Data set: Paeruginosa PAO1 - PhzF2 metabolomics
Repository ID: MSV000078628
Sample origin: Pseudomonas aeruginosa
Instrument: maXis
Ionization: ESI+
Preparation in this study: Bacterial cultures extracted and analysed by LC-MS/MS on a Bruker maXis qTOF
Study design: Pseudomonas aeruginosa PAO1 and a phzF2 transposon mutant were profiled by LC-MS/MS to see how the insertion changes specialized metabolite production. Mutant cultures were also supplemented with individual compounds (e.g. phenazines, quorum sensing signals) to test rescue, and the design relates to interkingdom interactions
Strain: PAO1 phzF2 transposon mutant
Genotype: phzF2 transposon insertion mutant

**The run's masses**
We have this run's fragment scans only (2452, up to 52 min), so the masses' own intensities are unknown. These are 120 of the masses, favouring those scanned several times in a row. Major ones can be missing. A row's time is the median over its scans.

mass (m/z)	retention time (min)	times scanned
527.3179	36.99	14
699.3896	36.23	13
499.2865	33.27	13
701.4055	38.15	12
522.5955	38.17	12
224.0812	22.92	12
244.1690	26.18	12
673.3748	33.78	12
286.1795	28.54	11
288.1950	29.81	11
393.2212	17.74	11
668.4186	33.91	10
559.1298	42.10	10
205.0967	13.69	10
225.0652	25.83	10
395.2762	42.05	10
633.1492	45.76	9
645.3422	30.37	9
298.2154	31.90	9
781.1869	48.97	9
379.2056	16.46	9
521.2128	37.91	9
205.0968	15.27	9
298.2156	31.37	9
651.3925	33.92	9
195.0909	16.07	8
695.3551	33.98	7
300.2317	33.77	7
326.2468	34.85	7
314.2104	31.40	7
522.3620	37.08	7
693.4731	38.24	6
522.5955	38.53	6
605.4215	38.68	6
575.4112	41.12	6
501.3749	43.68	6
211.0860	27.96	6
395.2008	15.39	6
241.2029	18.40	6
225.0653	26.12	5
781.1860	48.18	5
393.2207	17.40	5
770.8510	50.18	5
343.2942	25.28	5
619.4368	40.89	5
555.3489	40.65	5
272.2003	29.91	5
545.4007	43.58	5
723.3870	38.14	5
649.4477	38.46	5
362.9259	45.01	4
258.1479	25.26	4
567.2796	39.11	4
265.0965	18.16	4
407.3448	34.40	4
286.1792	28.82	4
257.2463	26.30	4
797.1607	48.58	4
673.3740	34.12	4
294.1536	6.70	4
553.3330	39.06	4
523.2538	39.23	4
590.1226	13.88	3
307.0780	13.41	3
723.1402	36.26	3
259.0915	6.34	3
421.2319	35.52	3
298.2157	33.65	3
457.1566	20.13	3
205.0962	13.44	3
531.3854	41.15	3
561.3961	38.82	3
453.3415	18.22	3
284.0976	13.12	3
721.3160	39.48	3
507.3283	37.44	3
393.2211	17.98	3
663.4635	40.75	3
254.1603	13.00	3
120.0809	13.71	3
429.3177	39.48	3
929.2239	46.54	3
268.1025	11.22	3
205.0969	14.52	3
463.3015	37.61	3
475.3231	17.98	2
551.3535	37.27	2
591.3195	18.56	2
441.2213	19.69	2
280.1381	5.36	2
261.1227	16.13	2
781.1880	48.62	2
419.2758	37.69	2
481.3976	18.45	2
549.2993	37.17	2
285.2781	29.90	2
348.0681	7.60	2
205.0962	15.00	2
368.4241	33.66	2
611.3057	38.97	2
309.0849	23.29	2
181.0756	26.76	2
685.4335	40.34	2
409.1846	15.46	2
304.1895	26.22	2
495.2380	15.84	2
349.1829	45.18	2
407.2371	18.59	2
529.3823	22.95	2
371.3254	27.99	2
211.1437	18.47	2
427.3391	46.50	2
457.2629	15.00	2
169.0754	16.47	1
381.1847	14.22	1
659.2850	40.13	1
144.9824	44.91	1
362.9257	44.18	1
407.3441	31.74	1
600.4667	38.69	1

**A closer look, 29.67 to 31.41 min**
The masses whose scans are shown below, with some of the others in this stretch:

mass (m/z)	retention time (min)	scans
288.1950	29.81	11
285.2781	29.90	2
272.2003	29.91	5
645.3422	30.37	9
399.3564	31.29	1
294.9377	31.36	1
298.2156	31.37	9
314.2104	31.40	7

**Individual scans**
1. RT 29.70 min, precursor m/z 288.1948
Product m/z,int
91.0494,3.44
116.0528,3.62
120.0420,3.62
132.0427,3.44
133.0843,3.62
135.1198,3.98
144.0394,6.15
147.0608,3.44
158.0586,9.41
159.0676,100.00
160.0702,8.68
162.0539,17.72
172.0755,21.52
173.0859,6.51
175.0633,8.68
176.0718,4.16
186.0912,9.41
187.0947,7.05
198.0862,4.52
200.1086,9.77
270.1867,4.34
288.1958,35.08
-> Ion formula C18H26NO2+; adduct and structure open. Likely class: Quinolines and derivatives.
Peaks: 158.0586 C10H8NO+ loss of C8H18O; 162.0539 C9H8NO2+ loss of C9H18; 172.0755 C11H10NO+ loss of C7H16O; 176.0718 C10H10NO2+ loss of C8H16; 186.0912 C12H12NO+ loss of C6H14O; 200.1086 C13H14NO+ loss of C5H12O; 270.1867 C18H24NO+ loss of H2O; 288.1958 precursor

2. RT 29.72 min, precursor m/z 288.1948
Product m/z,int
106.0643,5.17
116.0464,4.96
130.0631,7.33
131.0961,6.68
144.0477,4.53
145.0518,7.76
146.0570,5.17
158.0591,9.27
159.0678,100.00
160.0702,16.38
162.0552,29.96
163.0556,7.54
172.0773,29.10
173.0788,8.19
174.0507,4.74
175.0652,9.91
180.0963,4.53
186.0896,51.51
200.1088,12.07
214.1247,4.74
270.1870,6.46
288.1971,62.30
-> Ion formula C18H26NO2+; adduct and structure open.
Peaks: 106.0643 C7H8N+ loss of C11H18O2; 158.0591 C10H8NO+ loss of C8H18O; 162.0552 C9H8NO2+ loss of C9H18; 172.0773 C11H10NO+ loss of C7H16O; 200.1088 C13H14NO+ loss of C5H12O; 214.1247 C14H16NO+ loss of C4H10O; 270.1870 C18H24NO+ loss of H2O; 288.1971 precursor

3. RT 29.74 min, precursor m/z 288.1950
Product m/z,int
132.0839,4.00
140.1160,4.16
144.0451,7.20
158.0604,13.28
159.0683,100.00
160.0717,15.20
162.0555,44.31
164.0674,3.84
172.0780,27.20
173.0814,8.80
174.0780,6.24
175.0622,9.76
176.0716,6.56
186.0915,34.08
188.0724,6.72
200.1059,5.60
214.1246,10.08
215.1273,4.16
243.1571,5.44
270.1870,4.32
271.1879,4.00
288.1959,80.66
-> Ion formula C18H26NO2+; adduct and structure open. Likely class: Quinolines and derivatives.
Peaks: 144.0451 C9H6NO+ loss of C9H20O; 158.0604 C10H8NO+ loss of C8H18O; 162.0555 C9H8NO2+ loss of C9H18; 176.0716 C10H10NO2+ loss of C8H16; 186.0915 C12H12NO+ loss of C6H14O; 188.0724 C11H10NO2+ loss of C7H16; 200.1059 C13H14NO+ loss of C5H12O; 214.1246 C14H16NO+ loss of C4H10O; 270.1870 C18H24NO+ loss of H2O; 288.1959 precursor

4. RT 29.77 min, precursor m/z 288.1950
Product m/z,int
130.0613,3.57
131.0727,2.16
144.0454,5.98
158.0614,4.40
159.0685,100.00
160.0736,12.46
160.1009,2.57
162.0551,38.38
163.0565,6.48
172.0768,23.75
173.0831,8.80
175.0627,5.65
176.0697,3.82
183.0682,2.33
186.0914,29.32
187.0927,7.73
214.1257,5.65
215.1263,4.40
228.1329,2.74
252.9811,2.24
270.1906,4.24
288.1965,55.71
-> Ion formula C18H26NO2+; adduct and structure open. Likely class: Quinolines and derivatives.
Peaks: 144.0454 C9H6NO+ loss of C9H20O; 158.0614 C10H8NO+ loss of C8H18O; 162.0551 C9H8NO2+ loss of C9H18; 172.0768 C11H10NO+ loss of C7H16O; 186.0914 C12H12NO+ loss of C6H14O; 288.1965 precursor

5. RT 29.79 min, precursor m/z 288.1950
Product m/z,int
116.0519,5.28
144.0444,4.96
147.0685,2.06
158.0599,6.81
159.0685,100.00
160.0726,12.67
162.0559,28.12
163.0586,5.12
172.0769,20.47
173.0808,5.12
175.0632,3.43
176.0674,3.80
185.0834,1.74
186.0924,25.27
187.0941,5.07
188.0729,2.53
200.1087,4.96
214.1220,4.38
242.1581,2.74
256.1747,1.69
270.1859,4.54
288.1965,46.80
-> Ion formula C18H26NO2+; adduct and structure open. Likely class: Quinolines and derivatives.
Peaks: 144.0444 C9H6NO+ loss of C9H20O; 158.0599 C10H8NO+ loss of C8H18O; 162.0559 C9H8NO2+ loss of C9H18; 172.0769 C11H10NO+ loss of C7H16O; 186.0924 C12H12NO+ loss of C6H14O; 200.1087 C13H14NO+ loss of C5H12O; 214.1220 C14H16NO+ loss of C4H10O; 270.1859 C18H24NO+ loss of H2O; 288.1965 precursor

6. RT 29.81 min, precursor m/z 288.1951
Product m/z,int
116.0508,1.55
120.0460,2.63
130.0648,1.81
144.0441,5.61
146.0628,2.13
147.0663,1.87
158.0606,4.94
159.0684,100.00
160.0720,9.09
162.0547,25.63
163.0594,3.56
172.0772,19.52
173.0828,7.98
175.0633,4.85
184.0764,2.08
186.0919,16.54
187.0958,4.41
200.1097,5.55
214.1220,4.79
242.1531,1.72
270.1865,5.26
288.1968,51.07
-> Ion formula C18H26NO2+; adduct and structure open. Likely class: Quinolines and derivatives.
Peaks: 144.0441 C9H6NO+ loss of C9H20O; 158.0606 C10H8NO+ loss of C8H18O; 162.0547 C9H8NO2+ loss of C9H18; 172.0772 C11H10NO+ loss of C7H16O; 186.0919 C12H12NO+ loss of C6H14O; 214.1220 C14H16NO+ loss of C4H10O; 270.1865 C18H24NO+ loss of H2O; 288.1968 precursor

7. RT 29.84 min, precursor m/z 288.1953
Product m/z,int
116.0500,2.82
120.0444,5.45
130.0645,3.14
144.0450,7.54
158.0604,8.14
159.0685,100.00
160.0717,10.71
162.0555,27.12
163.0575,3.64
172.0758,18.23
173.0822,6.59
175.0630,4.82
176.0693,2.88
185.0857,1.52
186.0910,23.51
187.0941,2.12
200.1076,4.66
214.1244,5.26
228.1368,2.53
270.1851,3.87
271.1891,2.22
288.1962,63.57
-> Ion formula C18H26NO2+; adduct and structure open. Likely class: Quinolines and derivatives.
Peaks: 120.0444 C7H6NO+ loss of C11H20O; 144.0450 C9H6NO+ loss of C9H20O; 158.0604 C10H8NO+ loss of C8H18O; 162.0555 C9H8NO2+ loss of C9H18; 172.0758 C11H10NO+ loss of C7H16O; 186.0910 C12H12NO+ loss of C6H14O; 200.1076 C13H14NO+ loss of C5H12O; 214.1244 C14H16NO+ loss of C4H10O; 288.1962 precursor

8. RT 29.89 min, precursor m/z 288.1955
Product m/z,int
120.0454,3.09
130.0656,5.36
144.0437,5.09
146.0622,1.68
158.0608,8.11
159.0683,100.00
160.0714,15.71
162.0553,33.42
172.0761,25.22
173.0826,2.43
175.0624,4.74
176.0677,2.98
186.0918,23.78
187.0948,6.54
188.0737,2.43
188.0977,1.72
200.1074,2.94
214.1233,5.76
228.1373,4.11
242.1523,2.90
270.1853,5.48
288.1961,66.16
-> Ion formula C18H26NO2+; adduct and structure open. Likely class: Quinolines and derivatives.
Peaks: 130.0656 C9H8N+ loss of C9H18O2; 144.0437 C9H6NO+ loss of C9H20O; 158.0608 C10H8NO+ loss of C8H18O; 162.0553 C9H8NO2+ loss of C9H18; 172.0761 C11H10NO+ loss of C7H16O; 186.0918 C12H12NO+ loss of C6H14O; 214.1233 C14H16NO+ loss of C4H10O; 228.1373 C15H18NO+ loss of C3H8O; 270.1853 C18H24NO+ loss of H2O; 288.1961 precursor

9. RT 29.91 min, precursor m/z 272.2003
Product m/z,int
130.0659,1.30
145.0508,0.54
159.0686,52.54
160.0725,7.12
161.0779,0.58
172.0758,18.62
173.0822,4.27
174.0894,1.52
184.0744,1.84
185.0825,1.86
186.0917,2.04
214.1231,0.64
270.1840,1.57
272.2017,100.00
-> [M+H]+ of C18H25NO; best candidate, uncertain: 2-Nonylquinolin-4(1h)-One, CCCCCCCCCc1cc(=O)c2ccccc2[nH]1.
Peaks: 172.0758 C11H10NO+ loss of C7H16; 272.2017 precursor
Possible structures for C18H25NO [M+H]+ (probability): 0.64 2-Nonylquinolin-4(1h)-One, CCCCCCCCCc1cc(=O)c2ccccc2[nH]1; 0.04 3-methyl-2-octyl-1H-quinolin-4-one, CCCCCCCCc1[nH]c2ccccc2c(=O)c1C; 0.32 something else

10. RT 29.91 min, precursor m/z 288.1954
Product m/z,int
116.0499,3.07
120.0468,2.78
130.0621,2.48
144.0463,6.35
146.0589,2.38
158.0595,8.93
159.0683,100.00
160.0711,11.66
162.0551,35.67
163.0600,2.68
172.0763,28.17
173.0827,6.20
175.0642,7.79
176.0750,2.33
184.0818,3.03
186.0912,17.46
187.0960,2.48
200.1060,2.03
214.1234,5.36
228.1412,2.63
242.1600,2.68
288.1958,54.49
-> Ion formula C18H26NO2+; adduct and structure open.
Peaks: 158.0595 C10H8NO+ loss of C8H18O; 162.0551 C9H8NO2+ loss of C9H18; 172.0763 C11H10NO+ loss of C7H16O; 186.0912 C12H12NO+ loss of C6H14O; 214.1234 C14H16NO+ loss of C4H10O; 288.1958 precursor

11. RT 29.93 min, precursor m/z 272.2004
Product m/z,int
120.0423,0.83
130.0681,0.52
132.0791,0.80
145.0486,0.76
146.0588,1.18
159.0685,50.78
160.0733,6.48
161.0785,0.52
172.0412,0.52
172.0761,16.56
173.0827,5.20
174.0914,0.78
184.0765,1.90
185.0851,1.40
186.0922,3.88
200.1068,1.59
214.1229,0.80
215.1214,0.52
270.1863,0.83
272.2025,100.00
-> [M+H]+ of C18H25NO; best candidate, uncertain: 2-Nonylquinolin-4(1h)-One, CCCCCCCCCc1cc(=O)c2ccccc2[nH]1. Likely class: Quinolines and derivatives.
Peaks: 172.0761 C11H10NO+ loss of C7H16; 186.0922 C12H12NO+ loss of C6H14; 272.2025 precursor
Possible structures for C18H25NO [M+H]+ (probability): 0.64 2-Nonylquinolin-4(1h)-One, CCCCCCCCCc1cc(=O)c2ccccc2[nH]1; 0.04 3-methyl-2-octyl-1H-quinolin-4-one, CCCCCCCCc1[nH]c2ccccc2c(=O)c1C; 0.32 something else

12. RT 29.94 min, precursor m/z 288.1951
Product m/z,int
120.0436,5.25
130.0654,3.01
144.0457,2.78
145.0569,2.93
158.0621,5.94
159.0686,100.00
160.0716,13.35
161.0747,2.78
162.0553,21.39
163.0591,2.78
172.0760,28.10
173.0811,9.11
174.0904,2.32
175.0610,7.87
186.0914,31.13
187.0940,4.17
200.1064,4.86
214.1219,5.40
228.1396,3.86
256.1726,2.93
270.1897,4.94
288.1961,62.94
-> Ion formula C18H26NO2+; adduct and structure open.
Peaks: 120.0436 C7H6NO+ loss of C11H20O; 162.0553 C9H8NO2+ loss of C9H18; 172.0760 C11H10NO+ loss of C7H16O; 186.0914 C12H12NO+ loss of C6H14O; 200.1064 C13H14NO+ loss of C5H12O; 214.1219 C14H16NO+ loss of C4H10O; 288.1961 precursor

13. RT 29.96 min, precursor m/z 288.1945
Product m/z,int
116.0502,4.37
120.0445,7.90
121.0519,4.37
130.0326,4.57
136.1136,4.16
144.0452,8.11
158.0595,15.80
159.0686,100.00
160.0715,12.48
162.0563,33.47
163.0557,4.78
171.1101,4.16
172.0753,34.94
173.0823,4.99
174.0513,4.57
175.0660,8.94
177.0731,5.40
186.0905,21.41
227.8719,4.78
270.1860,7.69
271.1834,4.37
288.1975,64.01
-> Ion formula C18H26NO2+; adduct and structure open. Likely class: Quinolines and derivatives. A better scan would help confirm this.
Peaks: 116.0502 C8H6N+ loss of C10H20O2; 120.0445 C7H6NO+ loss of C11H20O; 136.1136 C9H14N+ loss of C9H12O2; 144.0452 C9H6NO+ loss of C9H20O; 158.0595 C10H8NO+ loss of C8H18O; 162.0563 C9H8NO2+ loss of C9H18; 172.0753 C11H10NO+ loss of C7H16O; 186.0905 C12H12NO+ loss of C6H14O; 270.1860 C18H24NO+ loss of H2O; 288.1975 precursor

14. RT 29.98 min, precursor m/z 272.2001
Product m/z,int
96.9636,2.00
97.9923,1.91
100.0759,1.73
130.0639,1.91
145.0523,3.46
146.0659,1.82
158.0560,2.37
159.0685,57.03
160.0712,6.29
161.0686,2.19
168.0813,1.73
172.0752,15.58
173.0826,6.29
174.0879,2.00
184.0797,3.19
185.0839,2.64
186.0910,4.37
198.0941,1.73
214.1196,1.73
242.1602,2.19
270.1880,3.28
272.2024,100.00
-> [M+H]+ of C18H25NO; best candidate, uncertain: 2-Nonylquinolin-4(1h)-One, CCCCCCCCCc1cc(=O)c2ccccc2[nH]1. Likely class: Quinolines and derivatives.
Peaks: 172.0752 C11H10NO+ loss of C7H16; 186.0910 C12H12NO+ loss of C6H14; 272.2024 precursor
Possible structures for C18H25NO [M+H]+ (probability): 0.63 2-Nonylquinolin-4(1h)-One, CCCCCCCCCc1cc(=O)c2ccccc2[nH]1; 0.04 3-methyl-2-octyl-1H-quinolin-4-one, CCCCCCCCc1[nH]c2ccccc2c(=O)c1C; 0.33 something else

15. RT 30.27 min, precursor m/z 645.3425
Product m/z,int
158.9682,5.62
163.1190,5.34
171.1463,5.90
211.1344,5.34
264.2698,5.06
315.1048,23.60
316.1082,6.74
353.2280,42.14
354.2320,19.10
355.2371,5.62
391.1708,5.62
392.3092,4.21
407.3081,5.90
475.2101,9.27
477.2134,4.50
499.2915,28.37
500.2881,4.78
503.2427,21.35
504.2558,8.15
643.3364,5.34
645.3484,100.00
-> Tentative composition C30H54NaO13+. A better scan would help confirm this.
Peaks: 211.1344 C12H19O3+; 503.2427 C22H40NaO11+ loss of C8H14O2; 645.3484 precursor

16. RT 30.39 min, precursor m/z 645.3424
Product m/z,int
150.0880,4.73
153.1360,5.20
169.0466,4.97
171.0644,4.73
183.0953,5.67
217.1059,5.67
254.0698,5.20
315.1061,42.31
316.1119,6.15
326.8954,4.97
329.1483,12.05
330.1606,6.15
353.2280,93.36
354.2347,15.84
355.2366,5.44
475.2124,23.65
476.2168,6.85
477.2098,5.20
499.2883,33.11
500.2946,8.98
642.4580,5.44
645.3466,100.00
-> Ion C30H54NaO13+, likely [M+Na]+ of C30H54O13; structure open.
Peaks: 169.0466 C6H10NaO4+; 475.2124 C20H36NaO11+ loss of C10H18O2; 499.2883 C24H44NaO9+ loss of C6H10O4; 645.3466 precursor
Possible structures for C30H54O13 [M+Na]+ (probability): 0.39 CCCCCCCC(CC(=O)O)OC(=O)CC(CCCCC)OC1OC(C)C(O)C(O)C1OC1OC(C)C(O)C(O)C1O; 0.05 CCCCCCCC(CC(=O)OC(CCCCC)CC(=O)O)OC1OC(C)C(O)C(O)C1OC1OC(C)C(O)C(O)C1O; 0.56 something else

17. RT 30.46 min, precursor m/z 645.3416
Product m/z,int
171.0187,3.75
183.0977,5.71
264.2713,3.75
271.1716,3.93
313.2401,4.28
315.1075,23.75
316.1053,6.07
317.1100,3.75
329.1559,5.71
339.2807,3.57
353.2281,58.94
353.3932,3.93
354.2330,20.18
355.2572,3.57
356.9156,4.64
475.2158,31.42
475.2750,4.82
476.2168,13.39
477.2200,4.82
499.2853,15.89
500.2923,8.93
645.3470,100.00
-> Ion C30H54NaO13+, likely [M+Na]+ of C30H54O13; structure open.
Peaks: 183.0977 C8H16NaO3+; 271.1716 C18H23O2+; 313.2401 C18H33O4+; 475.2750 C20H43O12+ loss of C10H11NaO; 499.2853 C24H44NaO9+ loss of C6H10O4; 645.3470 precursor
Possible structures for C30H54O13 [M+Na]+ (probability): 0.39 CCCCCCCC(CC(=O)O)OC(=O)CC(CCCCC)OC1OC(C)C(O)C(O)C1OC1OC(C)C(O)C(O)C1O; 0.05 CCCCCCCC(CC(=O)OC(CCCCC)CC(=O)O)OC1OC(C)C(O)C(O)C1OC1OC(C)C(O)C(O)C1O; 0.56 something else

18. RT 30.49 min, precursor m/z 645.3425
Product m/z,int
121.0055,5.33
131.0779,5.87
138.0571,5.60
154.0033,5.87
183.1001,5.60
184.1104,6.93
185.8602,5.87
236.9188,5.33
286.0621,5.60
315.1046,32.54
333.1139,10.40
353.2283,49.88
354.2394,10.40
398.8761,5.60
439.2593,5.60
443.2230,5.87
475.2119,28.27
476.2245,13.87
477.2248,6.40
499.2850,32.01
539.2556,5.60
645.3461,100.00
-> Ion C30H54NaO13+, likely [M+Na]+ of C30H54O13; structure open. A better scan would help confirm this.
Peaks: 443.2230 C20H36NaO9+; 475.2119 C20H36NaO11+ loss of C10H18O2; 499.2850 C24H44NaO9+ loss of C6H10O4; 645.3461 precursor
Possible structures for C30H54O13 [M+Na]+ (probability): 0.28 CCCCCCCC(CC(=O)O)OC(=O)CC(CCCCC)OC1OC(C)C(O)C(O)C1OC1OC(C)C(O)C(O)C1O; 0.03 CCCCCCCC(CC(=O)OC(CCCCC)CC(=O)O)OC1OC(C)C(O)C(O)C1OC1OC(C)C(O)C(O)C1O; 0.69 something else

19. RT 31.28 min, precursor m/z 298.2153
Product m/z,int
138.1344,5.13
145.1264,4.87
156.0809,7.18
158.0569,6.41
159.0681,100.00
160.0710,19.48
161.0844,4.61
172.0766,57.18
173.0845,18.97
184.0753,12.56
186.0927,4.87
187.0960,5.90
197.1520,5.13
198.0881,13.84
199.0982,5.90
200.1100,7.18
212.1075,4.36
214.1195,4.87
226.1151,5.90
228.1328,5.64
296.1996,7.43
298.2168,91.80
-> [M+H]+ of C20H27NO; a weak lead is CCCCCCCCC=CCc1cc(=O)c2ccccc2[nH]1 or something close to it. Likely class: Quinolines and derivatives.
Peaks: 156.0809 C11H10N+ loss of C9H18O; 172.0766 C11H10NO+ loss of C9H18; 184.0753 C12H10NO+ loss of C8H18; 186.0927 C12H12NO+ loss of C8H16; 212.1075 C14H14NO+ loss of C6H14; 298.2168 precursor

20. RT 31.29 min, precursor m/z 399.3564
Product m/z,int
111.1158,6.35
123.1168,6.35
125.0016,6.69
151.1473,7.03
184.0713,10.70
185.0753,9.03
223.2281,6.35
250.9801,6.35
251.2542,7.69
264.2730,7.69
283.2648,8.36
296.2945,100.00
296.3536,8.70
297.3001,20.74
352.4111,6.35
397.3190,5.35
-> Tentative composition C23H47N2O3+. A better scan would help confirm this.
Peaks: 111.1158 C8H15+; 123.1168 C9H15+; 151.1473 C11H19+; 283.2648 C18H35O2+ loss of C5H12N2O; 296.2945 C19H38NO+ loss of C4H9NO2
Possible structures for C23H46N2O3 [M+H]+ (probability): 0.19 pendecamaine, CCCCCCCCCCCCCCCC(=O)NCCC[N+](C)(C)CC(=O)[O-]; 0.81 something else

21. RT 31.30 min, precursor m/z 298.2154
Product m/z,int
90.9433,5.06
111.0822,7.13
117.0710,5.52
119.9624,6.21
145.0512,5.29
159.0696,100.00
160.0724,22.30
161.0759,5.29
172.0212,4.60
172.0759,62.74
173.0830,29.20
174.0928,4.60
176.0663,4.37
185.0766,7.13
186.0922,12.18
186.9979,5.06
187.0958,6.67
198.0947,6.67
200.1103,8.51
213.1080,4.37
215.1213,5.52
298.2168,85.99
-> [M+H]+ of C20H27NO; a weak lead is CCCCCCCCC=CCc1cc(=O)c2ccccc2[nH]1 or something close to it. Likely class: Quinolines and derivatives.
Peaks: 111.0822 C7H11O+ loss of C13H17N; 117.0710 C9H9+ loss of C11H19NO; 172.0759 C11H10NO+ loss of C9H18; 174.0928 C11H12NO+ loss of C9H16; 186.0922 C12H12NO+ loss of C8H16; 298.2168 precursor

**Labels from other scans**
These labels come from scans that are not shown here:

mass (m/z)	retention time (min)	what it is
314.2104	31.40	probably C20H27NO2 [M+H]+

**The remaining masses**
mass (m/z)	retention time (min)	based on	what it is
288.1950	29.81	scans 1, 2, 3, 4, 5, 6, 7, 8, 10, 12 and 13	C18H26NO2+
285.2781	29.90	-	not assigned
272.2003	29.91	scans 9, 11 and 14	tentatively 2-Nonylquinolin-4(1h)-One, C18H25NO [M+H]+
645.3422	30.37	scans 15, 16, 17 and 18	probably C30H54O13 [M+Na]+
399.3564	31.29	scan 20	tentatively C23H47N2O3+
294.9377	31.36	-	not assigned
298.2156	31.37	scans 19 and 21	tentatively CCCCCCCCC=CCc1cc(=O)c2ccccc2[nH]1 or an isomer, C20H27NO [M+H]+